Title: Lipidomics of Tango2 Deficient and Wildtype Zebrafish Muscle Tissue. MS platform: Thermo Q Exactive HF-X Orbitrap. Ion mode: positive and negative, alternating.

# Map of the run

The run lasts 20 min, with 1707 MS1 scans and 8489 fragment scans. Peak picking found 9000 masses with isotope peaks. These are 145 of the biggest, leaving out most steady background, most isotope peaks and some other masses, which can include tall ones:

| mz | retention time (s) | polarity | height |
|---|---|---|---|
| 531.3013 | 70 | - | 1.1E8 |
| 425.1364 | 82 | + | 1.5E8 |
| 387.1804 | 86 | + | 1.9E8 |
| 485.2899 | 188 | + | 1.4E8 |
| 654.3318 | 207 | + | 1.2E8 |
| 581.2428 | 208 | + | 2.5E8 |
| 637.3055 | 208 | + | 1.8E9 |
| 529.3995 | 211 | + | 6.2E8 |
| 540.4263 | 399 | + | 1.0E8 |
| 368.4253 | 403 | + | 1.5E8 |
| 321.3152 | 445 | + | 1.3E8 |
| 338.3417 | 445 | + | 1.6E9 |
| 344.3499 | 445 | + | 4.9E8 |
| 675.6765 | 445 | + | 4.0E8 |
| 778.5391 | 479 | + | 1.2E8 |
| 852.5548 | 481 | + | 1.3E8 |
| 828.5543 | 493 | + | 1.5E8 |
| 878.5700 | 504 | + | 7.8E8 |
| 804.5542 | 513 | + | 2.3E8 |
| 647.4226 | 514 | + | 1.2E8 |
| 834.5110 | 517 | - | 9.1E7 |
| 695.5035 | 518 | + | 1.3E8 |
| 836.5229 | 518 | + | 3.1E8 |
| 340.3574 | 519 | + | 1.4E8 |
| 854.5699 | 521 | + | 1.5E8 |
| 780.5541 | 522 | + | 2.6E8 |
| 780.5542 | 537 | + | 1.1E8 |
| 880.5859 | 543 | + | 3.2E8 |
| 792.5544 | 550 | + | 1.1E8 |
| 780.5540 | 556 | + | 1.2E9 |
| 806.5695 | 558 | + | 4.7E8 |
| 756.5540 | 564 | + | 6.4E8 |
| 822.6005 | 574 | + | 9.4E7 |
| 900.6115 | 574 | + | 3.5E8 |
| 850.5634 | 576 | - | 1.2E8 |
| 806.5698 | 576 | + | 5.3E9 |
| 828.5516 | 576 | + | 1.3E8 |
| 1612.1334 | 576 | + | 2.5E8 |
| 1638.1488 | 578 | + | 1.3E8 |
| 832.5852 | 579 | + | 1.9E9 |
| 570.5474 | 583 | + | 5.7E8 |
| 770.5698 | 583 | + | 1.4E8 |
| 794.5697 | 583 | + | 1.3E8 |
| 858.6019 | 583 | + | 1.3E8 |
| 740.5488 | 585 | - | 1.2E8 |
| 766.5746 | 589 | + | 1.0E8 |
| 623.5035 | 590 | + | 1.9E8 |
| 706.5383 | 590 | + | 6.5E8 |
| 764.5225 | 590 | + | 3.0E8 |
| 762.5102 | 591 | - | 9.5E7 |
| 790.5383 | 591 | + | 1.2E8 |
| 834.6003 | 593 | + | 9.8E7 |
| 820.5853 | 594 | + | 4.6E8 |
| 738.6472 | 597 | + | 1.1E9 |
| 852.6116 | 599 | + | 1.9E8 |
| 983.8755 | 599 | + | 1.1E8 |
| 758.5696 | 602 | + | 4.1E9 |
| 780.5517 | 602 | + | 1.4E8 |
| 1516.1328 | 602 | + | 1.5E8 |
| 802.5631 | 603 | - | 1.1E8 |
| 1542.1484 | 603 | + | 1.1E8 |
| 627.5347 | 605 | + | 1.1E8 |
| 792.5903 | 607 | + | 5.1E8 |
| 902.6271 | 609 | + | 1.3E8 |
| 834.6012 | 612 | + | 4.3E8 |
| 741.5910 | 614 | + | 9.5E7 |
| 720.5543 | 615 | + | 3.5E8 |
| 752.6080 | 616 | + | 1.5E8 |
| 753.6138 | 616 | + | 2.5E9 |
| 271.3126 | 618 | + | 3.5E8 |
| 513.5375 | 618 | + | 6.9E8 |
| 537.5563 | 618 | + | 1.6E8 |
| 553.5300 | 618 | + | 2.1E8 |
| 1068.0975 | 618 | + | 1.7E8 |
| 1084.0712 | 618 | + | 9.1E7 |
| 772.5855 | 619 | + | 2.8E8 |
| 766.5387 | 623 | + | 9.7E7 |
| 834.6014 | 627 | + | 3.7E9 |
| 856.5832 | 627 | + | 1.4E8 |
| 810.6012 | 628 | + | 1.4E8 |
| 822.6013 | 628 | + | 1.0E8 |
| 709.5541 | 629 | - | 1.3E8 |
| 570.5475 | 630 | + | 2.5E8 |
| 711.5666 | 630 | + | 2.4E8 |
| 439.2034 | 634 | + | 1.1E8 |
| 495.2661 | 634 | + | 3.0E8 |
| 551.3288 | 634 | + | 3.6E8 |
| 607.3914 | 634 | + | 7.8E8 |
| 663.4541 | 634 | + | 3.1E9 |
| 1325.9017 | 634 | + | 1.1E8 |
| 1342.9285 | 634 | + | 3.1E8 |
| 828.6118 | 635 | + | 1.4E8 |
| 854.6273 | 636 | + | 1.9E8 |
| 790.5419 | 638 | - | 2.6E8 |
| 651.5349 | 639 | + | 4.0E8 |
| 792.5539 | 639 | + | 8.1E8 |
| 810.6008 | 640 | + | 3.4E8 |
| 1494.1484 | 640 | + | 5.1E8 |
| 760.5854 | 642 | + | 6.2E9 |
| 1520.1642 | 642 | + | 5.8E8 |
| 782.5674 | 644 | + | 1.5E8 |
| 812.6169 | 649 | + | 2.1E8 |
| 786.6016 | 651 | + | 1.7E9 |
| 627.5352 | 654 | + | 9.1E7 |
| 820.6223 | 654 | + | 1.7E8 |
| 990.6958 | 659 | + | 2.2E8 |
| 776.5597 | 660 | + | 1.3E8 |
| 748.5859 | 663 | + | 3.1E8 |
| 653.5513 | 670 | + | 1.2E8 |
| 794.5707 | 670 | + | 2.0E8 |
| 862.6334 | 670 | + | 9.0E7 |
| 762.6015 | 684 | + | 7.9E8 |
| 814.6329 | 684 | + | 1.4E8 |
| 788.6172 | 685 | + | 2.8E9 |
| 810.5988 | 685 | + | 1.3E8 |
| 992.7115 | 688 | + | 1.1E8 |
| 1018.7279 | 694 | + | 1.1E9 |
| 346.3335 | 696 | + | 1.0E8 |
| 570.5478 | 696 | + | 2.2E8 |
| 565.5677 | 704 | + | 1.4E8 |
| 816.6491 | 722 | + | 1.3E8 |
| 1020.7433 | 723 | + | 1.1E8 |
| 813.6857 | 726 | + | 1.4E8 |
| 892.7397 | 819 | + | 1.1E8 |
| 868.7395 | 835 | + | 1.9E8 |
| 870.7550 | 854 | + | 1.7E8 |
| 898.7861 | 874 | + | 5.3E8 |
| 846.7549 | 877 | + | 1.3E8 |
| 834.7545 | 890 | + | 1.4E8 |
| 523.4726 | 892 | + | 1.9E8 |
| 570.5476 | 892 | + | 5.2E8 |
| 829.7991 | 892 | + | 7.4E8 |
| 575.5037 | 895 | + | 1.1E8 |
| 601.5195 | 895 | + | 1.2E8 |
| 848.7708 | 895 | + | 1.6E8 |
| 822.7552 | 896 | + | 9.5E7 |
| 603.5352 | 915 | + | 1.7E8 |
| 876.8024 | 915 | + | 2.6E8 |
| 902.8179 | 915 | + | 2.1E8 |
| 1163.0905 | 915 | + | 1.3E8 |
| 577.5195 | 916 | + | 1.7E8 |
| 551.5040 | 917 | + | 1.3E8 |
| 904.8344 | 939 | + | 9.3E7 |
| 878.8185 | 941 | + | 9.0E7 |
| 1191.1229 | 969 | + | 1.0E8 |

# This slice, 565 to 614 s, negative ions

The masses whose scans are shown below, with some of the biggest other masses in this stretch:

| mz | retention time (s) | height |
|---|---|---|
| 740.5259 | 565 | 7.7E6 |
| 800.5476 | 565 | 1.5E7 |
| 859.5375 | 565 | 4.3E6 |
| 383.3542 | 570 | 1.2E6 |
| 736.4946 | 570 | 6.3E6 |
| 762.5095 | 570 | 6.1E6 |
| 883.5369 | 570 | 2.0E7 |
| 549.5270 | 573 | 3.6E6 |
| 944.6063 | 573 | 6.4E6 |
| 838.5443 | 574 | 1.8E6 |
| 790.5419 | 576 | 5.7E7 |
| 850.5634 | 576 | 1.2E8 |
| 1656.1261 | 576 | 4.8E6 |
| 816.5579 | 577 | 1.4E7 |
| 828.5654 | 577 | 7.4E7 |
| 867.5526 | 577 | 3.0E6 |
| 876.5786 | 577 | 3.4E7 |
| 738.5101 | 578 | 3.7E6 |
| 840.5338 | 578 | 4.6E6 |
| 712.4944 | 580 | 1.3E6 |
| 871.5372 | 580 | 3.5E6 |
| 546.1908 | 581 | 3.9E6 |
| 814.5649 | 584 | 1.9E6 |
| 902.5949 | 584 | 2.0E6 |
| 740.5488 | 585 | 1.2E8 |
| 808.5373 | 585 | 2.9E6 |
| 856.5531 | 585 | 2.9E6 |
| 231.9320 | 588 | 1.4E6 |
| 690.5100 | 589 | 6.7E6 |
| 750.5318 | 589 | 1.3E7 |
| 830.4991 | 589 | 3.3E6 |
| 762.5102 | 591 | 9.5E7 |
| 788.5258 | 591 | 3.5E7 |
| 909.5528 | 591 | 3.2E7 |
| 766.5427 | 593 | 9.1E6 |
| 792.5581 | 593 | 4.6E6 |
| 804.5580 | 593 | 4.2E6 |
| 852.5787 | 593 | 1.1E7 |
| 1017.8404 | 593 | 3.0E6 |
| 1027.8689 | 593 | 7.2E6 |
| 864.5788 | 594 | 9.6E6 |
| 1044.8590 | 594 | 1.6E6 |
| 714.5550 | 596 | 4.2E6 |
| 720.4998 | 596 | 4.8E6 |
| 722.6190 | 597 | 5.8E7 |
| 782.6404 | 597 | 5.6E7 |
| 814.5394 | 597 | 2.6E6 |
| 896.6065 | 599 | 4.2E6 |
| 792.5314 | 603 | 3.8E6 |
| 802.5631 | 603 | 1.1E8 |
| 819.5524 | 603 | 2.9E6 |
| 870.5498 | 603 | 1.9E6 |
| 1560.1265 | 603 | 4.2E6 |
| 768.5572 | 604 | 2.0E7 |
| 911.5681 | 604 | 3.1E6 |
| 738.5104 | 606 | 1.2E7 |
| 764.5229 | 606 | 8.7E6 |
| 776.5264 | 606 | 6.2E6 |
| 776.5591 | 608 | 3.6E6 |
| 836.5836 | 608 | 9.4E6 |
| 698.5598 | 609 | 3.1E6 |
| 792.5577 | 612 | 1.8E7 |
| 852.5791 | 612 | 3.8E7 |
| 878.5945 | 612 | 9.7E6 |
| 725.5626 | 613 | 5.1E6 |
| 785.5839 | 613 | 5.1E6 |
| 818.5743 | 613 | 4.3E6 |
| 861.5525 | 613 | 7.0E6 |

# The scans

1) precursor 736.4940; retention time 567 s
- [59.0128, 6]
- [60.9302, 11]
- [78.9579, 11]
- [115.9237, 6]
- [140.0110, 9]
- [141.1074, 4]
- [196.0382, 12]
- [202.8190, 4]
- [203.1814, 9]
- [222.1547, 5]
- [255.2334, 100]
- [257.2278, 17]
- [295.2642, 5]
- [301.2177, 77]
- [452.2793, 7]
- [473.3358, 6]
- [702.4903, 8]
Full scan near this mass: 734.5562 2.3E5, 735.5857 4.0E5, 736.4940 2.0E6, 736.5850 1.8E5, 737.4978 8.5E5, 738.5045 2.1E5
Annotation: Fragments are those of a phosphatidylethanolamine. Mass fits PE 16:0_20:5, C41H72NO8P, as [M-H]-.
Annotated peaks: 196.0382 = C5H11NO5P-; 203.1814 = C15H23-; 255.2334 = C16H31O2-; 257.2278 = C19H29-; 301.2177 = C20H29O2-; 452.2793 = C21H43NO7P-

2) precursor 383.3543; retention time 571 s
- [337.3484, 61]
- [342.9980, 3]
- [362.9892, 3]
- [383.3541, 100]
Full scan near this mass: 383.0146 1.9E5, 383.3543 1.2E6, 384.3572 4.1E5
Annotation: Tentative formulas, best first: C24H47O3- 0.90.

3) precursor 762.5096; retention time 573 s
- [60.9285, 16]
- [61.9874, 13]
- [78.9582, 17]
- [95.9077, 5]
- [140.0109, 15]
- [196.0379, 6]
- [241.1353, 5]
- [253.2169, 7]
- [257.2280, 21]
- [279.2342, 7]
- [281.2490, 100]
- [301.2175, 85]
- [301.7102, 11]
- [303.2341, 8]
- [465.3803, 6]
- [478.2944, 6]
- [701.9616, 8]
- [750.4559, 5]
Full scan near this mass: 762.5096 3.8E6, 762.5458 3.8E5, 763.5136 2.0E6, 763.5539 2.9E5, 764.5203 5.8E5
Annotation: PE 18:1_20:5, C43H74NO8P, [M-H]-; phosphatidylethanolamine by its class-specific fragments.
Annotated peaks: 257.2280 = C19H29-; 279.2342 = C18H31O2-; 281.2490 = C18H33O2-; 301.2175 = C20H29O2-; 303.2341 = C20H31O2-; 478.2944 = C23H45NO7P-

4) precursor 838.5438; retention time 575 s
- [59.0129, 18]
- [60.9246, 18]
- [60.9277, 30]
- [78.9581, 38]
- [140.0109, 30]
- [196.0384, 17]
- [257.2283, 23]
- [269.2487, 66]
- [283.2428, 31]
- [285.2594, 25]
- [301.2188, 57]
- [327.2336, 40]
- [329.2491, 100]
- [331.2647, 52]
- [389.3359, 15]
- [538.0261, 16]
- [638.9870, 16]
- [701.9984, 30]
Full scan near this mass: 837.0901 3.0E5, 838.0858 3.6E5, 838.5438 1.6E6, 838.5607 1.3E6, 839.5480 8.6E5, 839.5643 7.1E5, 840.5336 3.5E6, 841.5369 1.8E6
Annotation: Ion C49H77NO8P-, likely [M-H]- of C49H78NO8P; structure open. Likely class: Glycerophospholipids.
Annotated peaks: 196.0384 = C5H11NO5P-; 257.2283 = C19H29-; 269.2487 = C17H33O2-; 285.2594 = C21H33-; 301.2188 = C20H29O2-; 327.2336 = C22H31O2-; 329.2491 = C22H33O2-; 331.2647 = C22H35O2-

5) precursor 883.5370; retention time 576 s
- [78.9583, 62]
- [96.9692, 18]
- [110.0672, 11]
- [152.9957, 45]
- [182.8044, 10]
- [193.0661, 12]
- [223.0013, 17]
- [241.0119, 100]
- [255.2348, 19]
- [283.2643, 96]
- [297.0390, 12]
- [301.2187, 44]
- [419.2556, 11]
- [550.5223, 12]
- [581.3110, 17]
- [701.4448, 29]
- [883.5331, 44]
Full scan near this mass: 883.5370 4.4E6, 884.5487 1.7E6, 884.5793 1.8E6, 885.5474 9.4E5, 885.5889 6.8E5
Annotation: Level 3: PI 18:0_20:5 | C47H81O13P | [M-H]-. Double-bond positions are not determined.
Annotated peaks: 96.9692 = H2O4P-; 152.9957 = C3H6O5P-; 193.0661 = C14H9O-; 223.0013 = C6H8O7P-; 255.2348 = C16H31O2-; 283.2643 = C18H35O2-; 297.0390 = C9H14O9P-; 301.2187 = C20H29O2-; 581.3110 = C27H50O11P-; 883.5331 = C47H80O13P- precursor

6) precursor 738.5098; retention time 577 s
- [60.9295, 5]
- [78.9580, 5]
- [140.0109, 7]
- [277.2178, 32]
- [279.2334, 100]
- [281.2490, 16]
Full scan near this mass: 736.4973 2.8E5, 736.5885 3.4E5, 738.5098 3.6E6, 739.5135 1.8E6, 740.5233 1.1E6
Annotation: Lipid: PE 18:2_18:2 (C41H74NO8P, [M-H]-).
Annotated peaks: 277.2178 = C18H29O2-; 279.2334 = C18H31O2-; 281.2490 = C18H33O2-

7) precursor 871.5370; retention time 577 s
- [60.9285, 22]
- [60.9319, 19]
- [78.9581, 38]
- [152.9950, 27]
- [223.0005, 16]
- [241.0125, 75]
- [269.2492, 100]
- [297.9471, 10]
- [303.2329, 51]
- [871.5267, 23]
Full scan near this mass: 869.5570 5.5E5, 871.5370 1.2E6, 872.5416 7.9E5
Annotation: The fragments point to phosphatidylinositol: PI 17:0_20:4, C46H81O13P, [M-H]-.
Annotated peaks: 241.0125 = C6H10O8P-; 269.2492 = C17H33O2-

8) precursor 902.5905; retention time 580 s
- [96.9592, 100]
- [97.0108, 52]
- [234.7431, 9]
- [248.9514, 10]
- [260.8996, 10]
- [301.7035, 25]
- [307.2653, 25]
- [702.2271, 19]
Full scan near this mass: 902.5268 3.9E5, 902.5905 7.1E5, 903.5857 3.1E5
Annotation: Ion formula probably C51H85NO10P-. This scan alone may not settle the call. Some main peaks are unassigned, so the spectrum may be mixed.

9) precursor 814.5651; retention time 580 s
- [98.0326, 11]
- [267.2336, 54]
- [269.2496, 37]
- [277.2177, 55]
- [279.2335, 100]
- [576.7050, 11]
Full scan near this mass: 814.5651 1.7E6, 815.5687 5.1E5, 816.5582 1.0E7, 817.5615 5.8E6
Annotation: Ion formula probably C44H81NO10P-.
Annotated peaks: 267.2336 = C17H31O2-; 269.2496 = C17H33O2-; 277.2177 = C18H29O2-; 279.2335 = C18H31O2-

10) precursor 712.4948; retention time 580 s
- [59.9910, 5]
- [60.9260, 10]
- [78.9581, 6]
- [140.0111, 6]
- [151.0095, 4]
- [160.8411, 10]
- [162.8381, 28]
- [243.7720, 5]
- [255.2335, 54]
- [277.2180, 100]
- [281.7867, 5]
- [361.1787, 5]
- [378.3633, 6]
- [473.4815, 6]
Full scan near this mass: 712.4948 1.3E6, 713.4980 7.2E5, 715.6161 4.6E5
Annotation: Fragments are those of a phosphatidylethanolamine. Mass fits PE 16:0_18:3, C39H72NO8P, as [M-H]-. Double-bond positions are not determined.
Annotated peaks: 255.2335 = C16H31O2-; 277.2180 = C18H29O2-; 361.1787 = C17H30O6P-

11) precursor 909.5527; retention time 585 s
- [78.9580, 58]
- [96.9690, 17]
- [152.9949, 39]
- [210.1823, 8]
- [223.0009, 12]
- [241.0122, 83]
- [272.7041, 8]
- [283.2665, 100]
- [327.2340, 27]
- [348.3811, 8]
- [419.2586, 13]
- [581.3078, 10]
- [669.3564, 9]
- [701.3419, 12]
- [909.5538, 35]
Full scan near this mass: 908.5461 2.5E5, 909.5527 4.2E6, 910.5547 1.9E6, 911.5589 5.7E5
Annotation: phosphatidylinositol; PI 18:0_22:6; C49H83O13P; [M-H]-. Chain lengths come from the fragments; sn-positions and double-bond positions are open.
Annotated peaks: 241.0122 = C6H10O8P-; 283.2665 = C18H35O2-; 327.2340 = C22H31O2-; 419.2586 = C21H40O6P-; 909.5538 = C49H82O13P- precursor

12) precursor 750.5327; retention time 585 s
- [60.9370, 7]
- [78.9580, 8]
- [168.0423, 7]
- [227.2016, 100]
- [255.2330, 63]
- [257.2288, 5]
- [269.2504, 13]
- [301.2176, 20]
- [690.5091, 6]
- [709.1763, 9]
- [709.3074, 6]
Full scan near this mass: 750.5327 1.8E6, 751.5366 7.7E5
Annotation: Fragments are those of a phosphatidylcholine. Mass fits PC 14:0_16:0, C38H76NO8P, as [M+HCOO]-.
Annotated peaks: 257.2288 = C19H29-; 269.2504 = C17H33O2-; 301.2176 = C20H29O2-; 690.5091 = C37H73NO8P- loss of C2H4O2

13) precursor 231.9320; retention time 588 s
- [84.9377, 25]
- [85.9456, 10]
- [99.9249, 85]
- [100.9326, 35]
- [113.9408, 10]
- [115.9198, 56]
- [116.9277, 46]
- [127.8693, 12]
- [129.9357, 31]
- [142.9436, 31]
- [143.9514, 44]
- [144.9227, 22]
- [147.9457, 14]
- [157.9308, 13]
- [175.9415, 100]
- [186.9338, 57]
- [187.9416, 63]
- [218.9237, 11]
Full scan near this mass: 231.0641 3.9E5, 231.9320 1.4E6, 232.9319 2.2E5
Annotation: Likely inorganic or metal-containing ion.

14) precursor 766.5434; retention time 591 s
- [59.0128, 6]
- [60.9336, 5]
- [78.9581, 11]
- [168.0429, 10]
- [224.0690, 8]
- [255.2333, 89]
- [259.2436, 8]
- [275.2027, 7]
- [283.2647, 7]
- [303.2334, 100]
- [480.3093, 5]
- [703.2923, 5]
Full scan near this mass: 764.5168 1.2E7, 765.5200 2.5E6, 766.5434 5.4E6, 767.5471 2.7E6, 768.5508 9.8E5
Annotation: Ion C43H77NO8P-, likely [M-H]- of C43H78NO8P; structure open. Likely class: Glycerophospholipids.
Chance of each structure for C43H78NO8P [M-H]-: CCCCCC=CCC=CCC=CCC=CCCCC(=O)OC(COC(=O)CCCCCCCCCCCCCCC)COP(=O)(O)OCCN(C)C, p=0.17; CCC=CCC=CCC=CCC=CCCCCCCC(=O)OCC(COP(=O)(O)OCCN(C)C)OC(=O)CCCCCCCCCCCCCCC, p=0.06; something else, p=0.77
Annotated peaks: 168.0429 = C4H11NO4P-; 255.2333 = C16H31O2-; 259.2436 = C19H31-; 275.2027 = C18H27O2-; 283.2647 = C18H35O2-; 303.2334 = C20H31O2-

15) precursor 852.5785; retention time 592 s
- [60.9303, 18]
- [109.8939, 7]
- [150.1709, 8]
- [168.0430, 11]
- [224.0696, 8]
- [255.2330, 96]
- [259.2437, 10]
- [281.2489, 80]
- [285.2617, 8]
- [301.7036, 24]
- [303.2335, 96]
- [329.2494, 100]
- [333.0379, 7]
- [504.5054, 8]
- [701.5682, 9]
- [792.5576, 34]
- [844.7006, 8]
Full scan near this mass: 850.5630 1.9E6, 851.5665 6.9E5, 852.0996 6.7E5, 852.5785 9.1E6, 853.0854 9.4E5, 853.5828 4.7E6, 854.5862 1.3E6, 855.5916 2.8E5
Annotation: Level 3: PC 38:5 | C46H82NO8P | [M+HCOO]-.
Annotated peaks: 168.0430 = C4H11NO4P-; 224.0696 = C7H15NO5P-; 259.2437 = C19H31-; 281.2489 = C18H33O2-; 303.2335 = C20H31O2-; 329.2494 = C22H33O2-; 701.5682 = C44H78O4P-; 792.5576 = C45H79NO8P- loss of C2H4O2

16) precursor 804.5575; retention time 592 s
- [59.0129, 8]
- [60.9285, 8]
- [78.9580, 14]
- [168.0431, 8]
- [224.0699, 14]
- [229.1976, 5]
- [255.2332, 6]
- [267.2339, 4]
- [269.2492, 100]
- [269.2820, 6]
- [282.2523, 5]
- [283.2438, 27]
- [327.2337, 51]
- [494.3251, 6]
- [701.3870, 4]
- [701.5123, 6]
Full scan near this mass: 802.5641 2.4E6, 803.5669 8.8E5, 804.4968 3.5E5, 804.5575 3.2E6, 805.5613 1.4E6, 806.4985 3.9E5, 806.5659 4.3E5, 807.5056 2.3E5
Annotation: Ion C46H79NO8P-, likely [M-H]- of C46H80NO8P; structure open. Likely class: Glycerophospholipids.
Annotated peaks: 168.0431 = C4H11NO4P-; 224.0699 = C7H15NO5P-; 229.1976 = C17H25-; 255.2332 = C16H31O2-; 267.2339 = C17H31O2-; 269.2492 = C17H33O2-; 283.2438 = C21H31-; 327.2337 = C22H31O2-

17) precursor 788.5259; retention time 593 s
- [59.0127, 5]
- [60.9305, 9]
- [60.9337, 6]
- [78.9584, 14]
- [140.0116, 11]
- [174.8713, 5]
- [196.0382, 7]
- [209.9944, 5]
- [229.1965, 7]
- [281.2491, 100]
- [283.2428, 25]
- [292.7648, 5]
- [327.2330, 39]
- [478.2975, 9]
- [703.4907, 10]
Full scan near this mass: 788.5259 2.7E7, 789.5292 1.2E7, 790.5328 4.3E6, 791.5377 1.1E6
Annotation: Lipid: PE 18:1_22:6 (C45H76NO8P, [M-H]-).
Annotated peaks: 140.0116 = C2H7NO4P-; 196.0382 = C5H11NO5P-; 229.1965 = C17H25-; 281.2491 = C18H33O2-; 327.2330 = C15H36O5P-

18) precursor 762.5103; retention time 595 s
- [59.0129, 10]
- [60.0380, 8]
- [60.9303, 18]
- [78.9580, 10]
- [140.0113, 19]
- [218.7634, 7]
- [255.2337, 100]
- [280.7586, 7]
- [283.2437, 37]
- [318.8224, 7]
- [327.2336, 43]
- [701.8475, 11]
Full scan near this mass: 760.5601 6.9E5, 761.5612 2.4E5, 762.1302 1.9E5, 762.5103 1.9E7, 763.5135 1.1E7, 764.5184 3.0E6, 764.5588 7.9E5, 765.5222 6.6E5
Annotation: Level 3: PE 16:0_22:6 | C43H74NO8P | [M-H]-.
Annotated peaks: 140.0113 = C6H4O4-•; 255.2337 = C16H31O2-; 283.2437 = C21H31-; 327.2336 = C22H31O2-

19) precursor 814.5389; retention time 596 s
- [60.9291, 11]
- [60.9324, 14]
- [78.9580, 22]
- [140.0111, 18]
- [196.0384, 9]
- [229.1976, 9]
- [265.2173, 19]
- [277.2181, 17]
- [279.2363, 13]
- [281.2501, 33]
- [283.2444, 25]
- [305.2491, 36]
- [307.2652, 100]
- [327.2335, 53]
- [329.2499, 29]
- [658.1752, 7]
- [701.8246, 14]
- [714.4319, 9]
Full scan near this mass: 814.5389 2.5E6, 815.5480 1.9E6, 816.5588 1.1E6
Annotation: Tentatively PE-NMe2(20:4(8Z,11Z,14Z,17Z)/18:1(11Z)), CCC=CCC=CCC=CCC=CCCCCCCC(=O)OCC(COP(=O)(O)OCCN(C)C)OC(=O)CCCCCCCCCC=CCCCCCC or a related isomer (C45H80NO8P, [M+Na-2H]-). Likely class: Glycerophospholipids. This ion alone may not settle the call.
Annotated peaks: 140.0111 = C6H4O4-•; 229.1976 = C17H25-; 277.2181 = C18H29O2-; 281.2501 = C18H33O2-; 283.2444 = C21H31-; 305.2491 = C20H33O2-; 307.2652 = C20H35O2-; 327.2335 = C22H31O2-; 329.2499 = C22H33O2-

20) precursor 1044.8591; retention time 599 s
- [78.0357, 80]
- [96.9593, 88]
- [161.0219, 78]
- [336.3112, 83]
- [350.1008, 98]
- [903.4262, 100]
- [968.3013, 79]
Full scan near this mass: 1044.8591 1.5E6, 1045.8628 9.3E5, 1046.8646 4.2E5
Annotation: Ion formula probably C60H119NO10P-. Some main peaks are unassigned, so the spectrum may be mixed.

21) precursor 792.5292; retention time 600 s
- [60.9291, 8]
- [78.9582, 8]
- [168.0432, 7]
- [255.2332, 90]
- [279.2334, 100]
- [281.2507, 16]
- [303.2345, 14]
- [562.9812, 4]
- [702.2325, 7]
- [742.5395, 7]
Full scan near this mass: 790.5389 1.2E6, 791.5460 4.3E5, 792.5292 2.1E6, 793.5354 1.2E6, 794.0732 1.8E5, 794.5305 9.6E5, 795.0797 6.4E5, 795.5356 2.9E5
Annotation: Ion formula probably C42H80ClNO8P-.
Annotated peaks: 255.2332 = C16H31O2-; 279.2334 = C18H31O2-; 281.2507 = C18H33O2-; 303.2345 = C20H31O2-; 742.5395 = C41H77NO8P- loss of CH3Cl

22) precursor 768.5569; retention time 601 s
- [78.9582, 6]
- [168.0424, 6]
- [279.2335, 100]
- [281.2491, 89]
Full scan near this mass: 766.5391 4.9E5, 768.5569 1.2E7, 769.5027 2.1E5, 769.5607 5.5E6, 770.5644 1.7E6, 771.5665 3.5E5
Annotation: Ion C43H79NO8P-, likely [M-H]- of C43H80NO8P; structure open. Likely class: Glycerophospholipids.
Chance of each structure for C43H80NO8P [M-H]-: PE-NMe2(18:2(9Z,12Z)/18:1(9Z)), CCCCCC=CCC=CCCCCCCCC(=O)OCC(COP(=O)(O)OCCN(C)C)OC(=O)CCCCCCCC=CCCCCCCCC, p=0.14; PE-NMe2(18:1(9Z)/18:2(9Z,12Z)), CCCCCC=CCC=CCCCCCCCC(=O)OC(COC(=O)CCCCCCCC=CCCCCCCCC)COP(=O)(O)OCCN(C)C, p=0.03; something else, p=0.83
Annotated peaks: 279.2335 = C18H31O2-; 281.2491 = C18H33O2-

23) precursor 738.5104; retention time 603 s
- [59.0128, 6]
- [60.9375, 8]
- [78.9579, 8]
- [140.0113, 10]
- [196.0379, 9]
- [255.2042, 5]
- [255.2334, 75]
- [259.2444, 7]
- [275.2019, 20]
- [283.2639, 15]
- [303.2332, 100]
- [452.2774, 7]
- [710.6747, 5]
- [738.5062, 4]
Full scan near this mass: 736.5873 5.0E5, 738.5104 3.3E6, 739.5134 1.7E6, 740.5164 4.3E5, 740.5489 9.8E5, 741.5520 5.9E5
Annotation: The fragments point to phosphatidylethanolamine: PE 16:0_20:4, C41H74NO8P, [M-H]-.
Annotated peaks: 255.2334 = C16H31O2-; 259.2444 = C19H31-; 275.2019 = C18H27O2-; 303.2332 = C20H31O2-; 738.5062 = C41H73NO8P- precursor

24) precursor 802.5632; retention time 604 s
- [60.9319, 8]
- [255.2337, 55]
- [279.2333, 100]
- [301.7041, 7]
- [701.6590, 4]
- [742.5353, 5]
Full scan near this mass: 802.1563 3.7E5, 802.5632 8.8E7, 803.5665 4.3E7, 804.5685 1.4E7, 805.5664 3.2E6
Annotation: Comes out with scan 21, and the two masses fit one molecule, C42H80NO8P, as [M+Cl]- there and [M+HCOO]- here. Lipid PC 34:2 (C42H80NO8P, [M+HCOO]-); chains and positions are not fixed.
Annotated peaks: 255.2337 = C16H31O2-; 279.2333 = C18H31O2-

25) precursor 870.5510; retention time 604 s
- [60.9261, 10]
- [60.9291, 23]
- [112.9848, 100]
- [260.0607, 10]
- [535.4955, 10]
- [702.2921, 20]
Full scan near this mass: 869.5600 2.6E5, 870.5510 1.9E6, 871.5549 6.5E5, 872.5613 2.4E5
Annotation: Appears at about the same time as scan 24, and the two masses fit one molecule, C42H80NO8P, as [M+HCOO]- there and [M+HCOO+HCOONa]- here. So this ion is probably C44H82NNaO12P-.

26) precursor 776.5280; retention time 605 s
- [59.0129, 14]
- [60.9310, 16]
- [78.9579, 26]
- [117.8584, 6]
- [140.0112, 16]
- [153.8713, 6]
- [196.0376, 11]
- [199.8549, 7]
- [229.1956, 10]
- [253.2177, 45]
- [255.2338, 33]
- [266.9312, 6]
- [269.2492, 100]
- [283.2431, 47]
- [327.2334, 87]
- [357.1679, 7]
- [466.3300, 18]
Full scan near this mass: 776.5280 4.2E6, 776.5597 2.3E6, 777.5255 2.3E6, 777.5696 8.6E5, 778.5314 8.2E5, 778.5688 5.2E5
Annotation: The fragments point to phosphatidylethanolamine: PE 17:0_22:6, C44H76NO8P, [M-H]-. Chain lengths come from the fragments; sn-positions and double-bond positions are open.
Annotated peaks: 140.0112 = C6H4O4-•; 196.0376 = C9H8O5-•; 253.2177 = C16H29O2-; 255.2338 = C16H31O2-; 269.2492 = C17H33O2-; 327.2334 = C22H31O2-; 357.1679 = C28H21-

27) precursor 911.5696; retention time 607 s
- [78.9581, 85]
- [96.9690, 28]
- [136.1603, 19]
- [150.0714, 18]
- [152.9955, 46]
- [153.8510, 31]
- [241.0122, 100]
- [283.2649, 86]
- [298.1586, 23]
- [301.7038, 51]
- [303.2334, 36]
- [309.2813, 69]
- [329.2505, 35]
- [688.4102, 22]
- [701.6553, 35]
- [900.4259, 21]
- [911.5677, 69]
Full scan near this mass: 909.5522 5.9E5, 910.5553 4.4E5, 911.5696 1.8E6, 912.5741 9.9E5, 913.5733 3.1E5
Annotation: [M-H]- of PI 40:5, C49H85O13P (rule-based lipid annotation).
Annotated peaks: 241.0122 = C6H10O8P-; 283.2649 = C18H35O2-; 298.1586 = C19H22O3-•; 303.2334 = C20H31O2-; 309.2813 = C20H37O2-; 329.2505 = C22H33O2-; 911.5677 = C49H84O13P- precursor

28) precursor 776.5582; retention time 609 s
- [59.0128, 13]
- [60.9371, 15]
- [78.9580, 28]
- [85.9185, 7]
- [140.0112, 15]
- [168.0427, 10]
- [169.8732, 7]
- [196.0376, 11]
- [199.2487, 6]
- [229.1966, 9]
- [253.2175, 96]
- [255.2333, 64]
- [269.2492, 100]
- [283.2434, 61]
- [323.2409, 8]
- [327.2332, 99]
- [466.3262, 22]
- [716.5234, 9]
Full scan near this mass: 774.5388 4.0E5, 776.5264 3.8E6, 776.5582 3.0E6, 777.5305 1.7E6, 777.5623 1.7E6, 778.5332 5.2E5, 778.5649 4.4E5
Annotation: Ion formula probably C45H79NO7P-. The spectrum may be mixed.
Annotated peaks: 140.0112 = C6H4O4-•; 168.0427 = C8H8O4-•; 229.1966 = C17H25-; 253.2175 = C16H29O2-; 255.2333 = C16H31O2-; 269.2492 = C17H33O2-; 283.2434 = C21H31-

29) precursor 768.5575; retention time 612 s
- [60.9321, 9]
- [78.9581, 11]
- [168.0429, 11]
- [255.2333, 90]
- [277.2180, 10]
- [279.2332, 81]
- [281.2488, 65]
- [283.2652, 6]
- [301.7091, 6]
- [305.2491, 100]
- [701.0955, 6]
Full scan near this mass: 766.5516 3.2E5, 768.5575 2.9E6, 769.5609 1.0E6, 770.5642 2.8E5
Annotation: Lipid PE 38:3 (C43H80NO8P, [M-H]-); chains and positions are not fixed.
Annotated peaks: 168.0429 = C4H11NO4P-; 255.2333 = C16H31O2-; 277.2180 = C18H29O2-; 279.2332 = C18H31O2-; 281.2488 = C18H33O2-; 283.2652 = C18H35O2-; 305.2491 = C20H33O2-

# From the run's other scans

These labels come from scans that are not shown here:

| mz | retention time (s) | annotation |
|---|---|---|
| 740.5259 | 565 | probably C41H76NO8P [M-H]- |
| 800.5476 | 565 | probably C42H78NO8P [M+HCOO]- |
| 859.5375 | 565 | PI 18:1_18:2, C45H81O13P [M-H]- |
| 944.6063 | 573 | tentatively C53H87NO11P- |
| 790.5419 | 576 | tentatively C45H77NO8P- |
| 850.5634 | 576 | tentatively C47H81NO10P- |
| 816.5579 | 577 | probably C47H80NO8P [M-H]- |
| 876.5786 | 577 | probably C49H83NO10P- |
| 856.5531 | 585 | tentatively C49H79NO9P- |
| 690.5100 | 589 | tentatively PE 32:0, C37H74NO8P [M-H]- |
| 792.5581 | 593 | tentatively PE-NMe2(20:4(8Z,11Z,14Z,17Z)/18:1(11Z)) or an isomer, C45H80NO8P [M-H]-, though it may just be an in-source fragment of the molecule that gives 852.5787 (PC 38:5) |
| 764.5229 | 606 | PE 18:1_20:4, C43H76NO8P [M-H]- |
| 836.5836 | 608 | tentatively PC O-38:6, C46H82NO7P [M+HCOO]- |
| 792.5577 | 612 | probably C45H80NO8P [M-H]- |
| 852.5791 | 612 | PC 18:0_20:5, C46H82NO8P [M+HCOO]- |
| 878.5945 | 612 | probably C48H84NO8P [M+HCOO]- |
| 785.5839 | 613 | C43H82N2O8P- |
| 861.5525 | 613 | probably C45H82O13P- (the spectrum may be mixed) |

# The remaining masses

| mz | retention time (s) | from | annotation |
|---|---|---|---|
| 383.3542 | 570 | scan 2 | no label |
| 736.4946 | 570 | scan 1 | PE 16:0_20:5, C41H72NO8P [M-H]- |
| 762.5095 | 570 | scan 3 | PE 18:1_20:5, C43H74NO8P [M-H]- |
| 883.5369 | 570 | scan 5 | PI 18:0_20:5, C47H81O13P [M-H]- |
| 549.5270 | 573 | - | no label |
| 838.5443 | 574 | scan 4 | probably C49H78NO8P [M-H]- |
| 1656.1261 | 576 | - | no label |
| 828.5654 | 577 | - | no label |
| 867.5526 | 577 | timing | probably [M+NO3]- of the molecule that gives 850.5634 (tentatively C46H80NO8P) |
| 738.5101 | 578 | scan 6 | PE 18:2_18:2, C41H74NO8P [M-H]- |
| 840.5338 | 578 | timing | probably [M+Cl]- of the molecule that gives 850.5634 (tentatively C46H80NO8P) |
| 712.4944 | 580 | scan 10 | PE 16:0_18:3, C39H72NO8P [M-H]- |
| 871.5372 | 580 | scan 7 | PI 17:0_20:4, C46H81O13P [M-H]- |
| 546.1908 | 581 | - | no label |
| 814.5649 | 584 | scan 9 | tentatively C44H81NO10P- |
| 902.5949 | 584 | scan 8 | tentatively C51H85NO10P- (the spectrum may be mixed) |
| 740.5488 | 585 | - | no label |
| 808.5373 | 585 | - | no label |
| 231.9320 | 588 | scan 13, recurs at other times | probably an inorganic or metal-containing ion (perhaps background, or a peak's tail) |
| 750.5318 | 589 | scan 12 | PC 14:0_16:0, C38H76NO8P [M+HCOO]- |
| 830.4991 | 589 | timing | probably [M-H+HCOONa]- of the molecule that gives 762.5102 (PE 16:0_22:6) |
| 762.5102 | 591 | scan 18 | PE 16:0_22:6, C43H74NO8P [M-H]- |
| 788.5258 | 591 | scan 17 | PE 18:1_22:6, C45H76NO8P [M-H]- |
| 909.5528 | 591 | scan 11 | PI 18:0_22:6, C49H83O13P [M-H]- |
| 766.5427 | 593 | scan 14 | probably C43H78NO8P [M-H]- |
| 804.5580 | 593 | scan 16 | probably C46H80NO8P [M-H]- |
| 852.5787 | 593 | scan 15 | PC 38:5, C46H82NO8P [M+HCOO]- |
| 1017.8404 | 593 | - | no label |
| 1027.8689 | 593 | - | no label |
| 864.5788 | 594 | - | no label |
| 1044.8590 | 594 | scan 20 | tentatively C60H119NO10P- (the spectrum may be mixed) |
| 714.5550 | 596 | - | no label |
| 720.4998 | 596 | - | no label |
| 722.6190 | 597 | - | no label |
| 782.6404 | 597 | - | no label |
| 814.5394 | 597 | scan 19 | tentatively PE-NMe2(20:4(8Z,11Z,14Z,17Z)/18:1(11Z)) or an isomer, C45H80NO8P [M+Na-2H]- |
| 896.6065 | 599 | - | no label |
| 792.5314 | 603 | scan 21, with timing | probably [M+Cl]- of the molecule that gives 802.5631 (PC 34:2) |
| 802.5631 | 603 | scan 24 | PC 34:2, C42H80NO8P [M+HCOO]- |
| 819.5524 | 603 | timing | probably [M+NO3]- of the molecule that gives 802.5631 (PC 34:2) |
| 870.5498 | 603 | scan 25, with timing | probably [M+HCOO+HCOONa]- of the molecule that gives 802.5631 (PC 34:2) |
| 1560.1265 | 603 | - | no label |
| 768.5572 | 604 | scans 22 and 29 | PE 38:3, C43H80NO8P [M-H]- |
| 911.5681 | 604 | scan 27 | PI 40:5, C49H85O13P [M-H]- |
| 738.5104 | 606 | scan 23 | PE 16:0_20:4, C41H74NO8P [M-H]- |
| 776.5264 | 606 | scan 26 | PE 17:0_22:6, C44H76NO8P [M-H]- |
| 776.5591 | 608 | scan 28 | tentatively C45H79NO7P- (the spectrum may be mixed) |
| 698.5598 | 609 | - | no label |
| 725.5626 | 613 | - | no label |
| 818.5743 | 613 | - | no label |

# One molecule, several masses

- At 576 s, 3 masses probably come from one molecule, C46H80NO8P: 850.5634 [M+HCOO]-, 840.5338 [M+Cl]- and 867.5526 [M+NO3]-.
- At 591 s, 2 masses probably come from one molecule, PE 16:0_22:6 (C43H74NO8P): 762.5102 [M-H]- and 830.4991 [M-H+HCOONa]-.
- At 603 s, 4 masses probably come from one molecule, PC 34:2 (C42H80NO8P): 802.5631 [M+HCOO]-, 792.5314 [M+Cl]-, 819.5524 [M+NO3]- and 870.5498 [M+HCOO+HCOONa]-.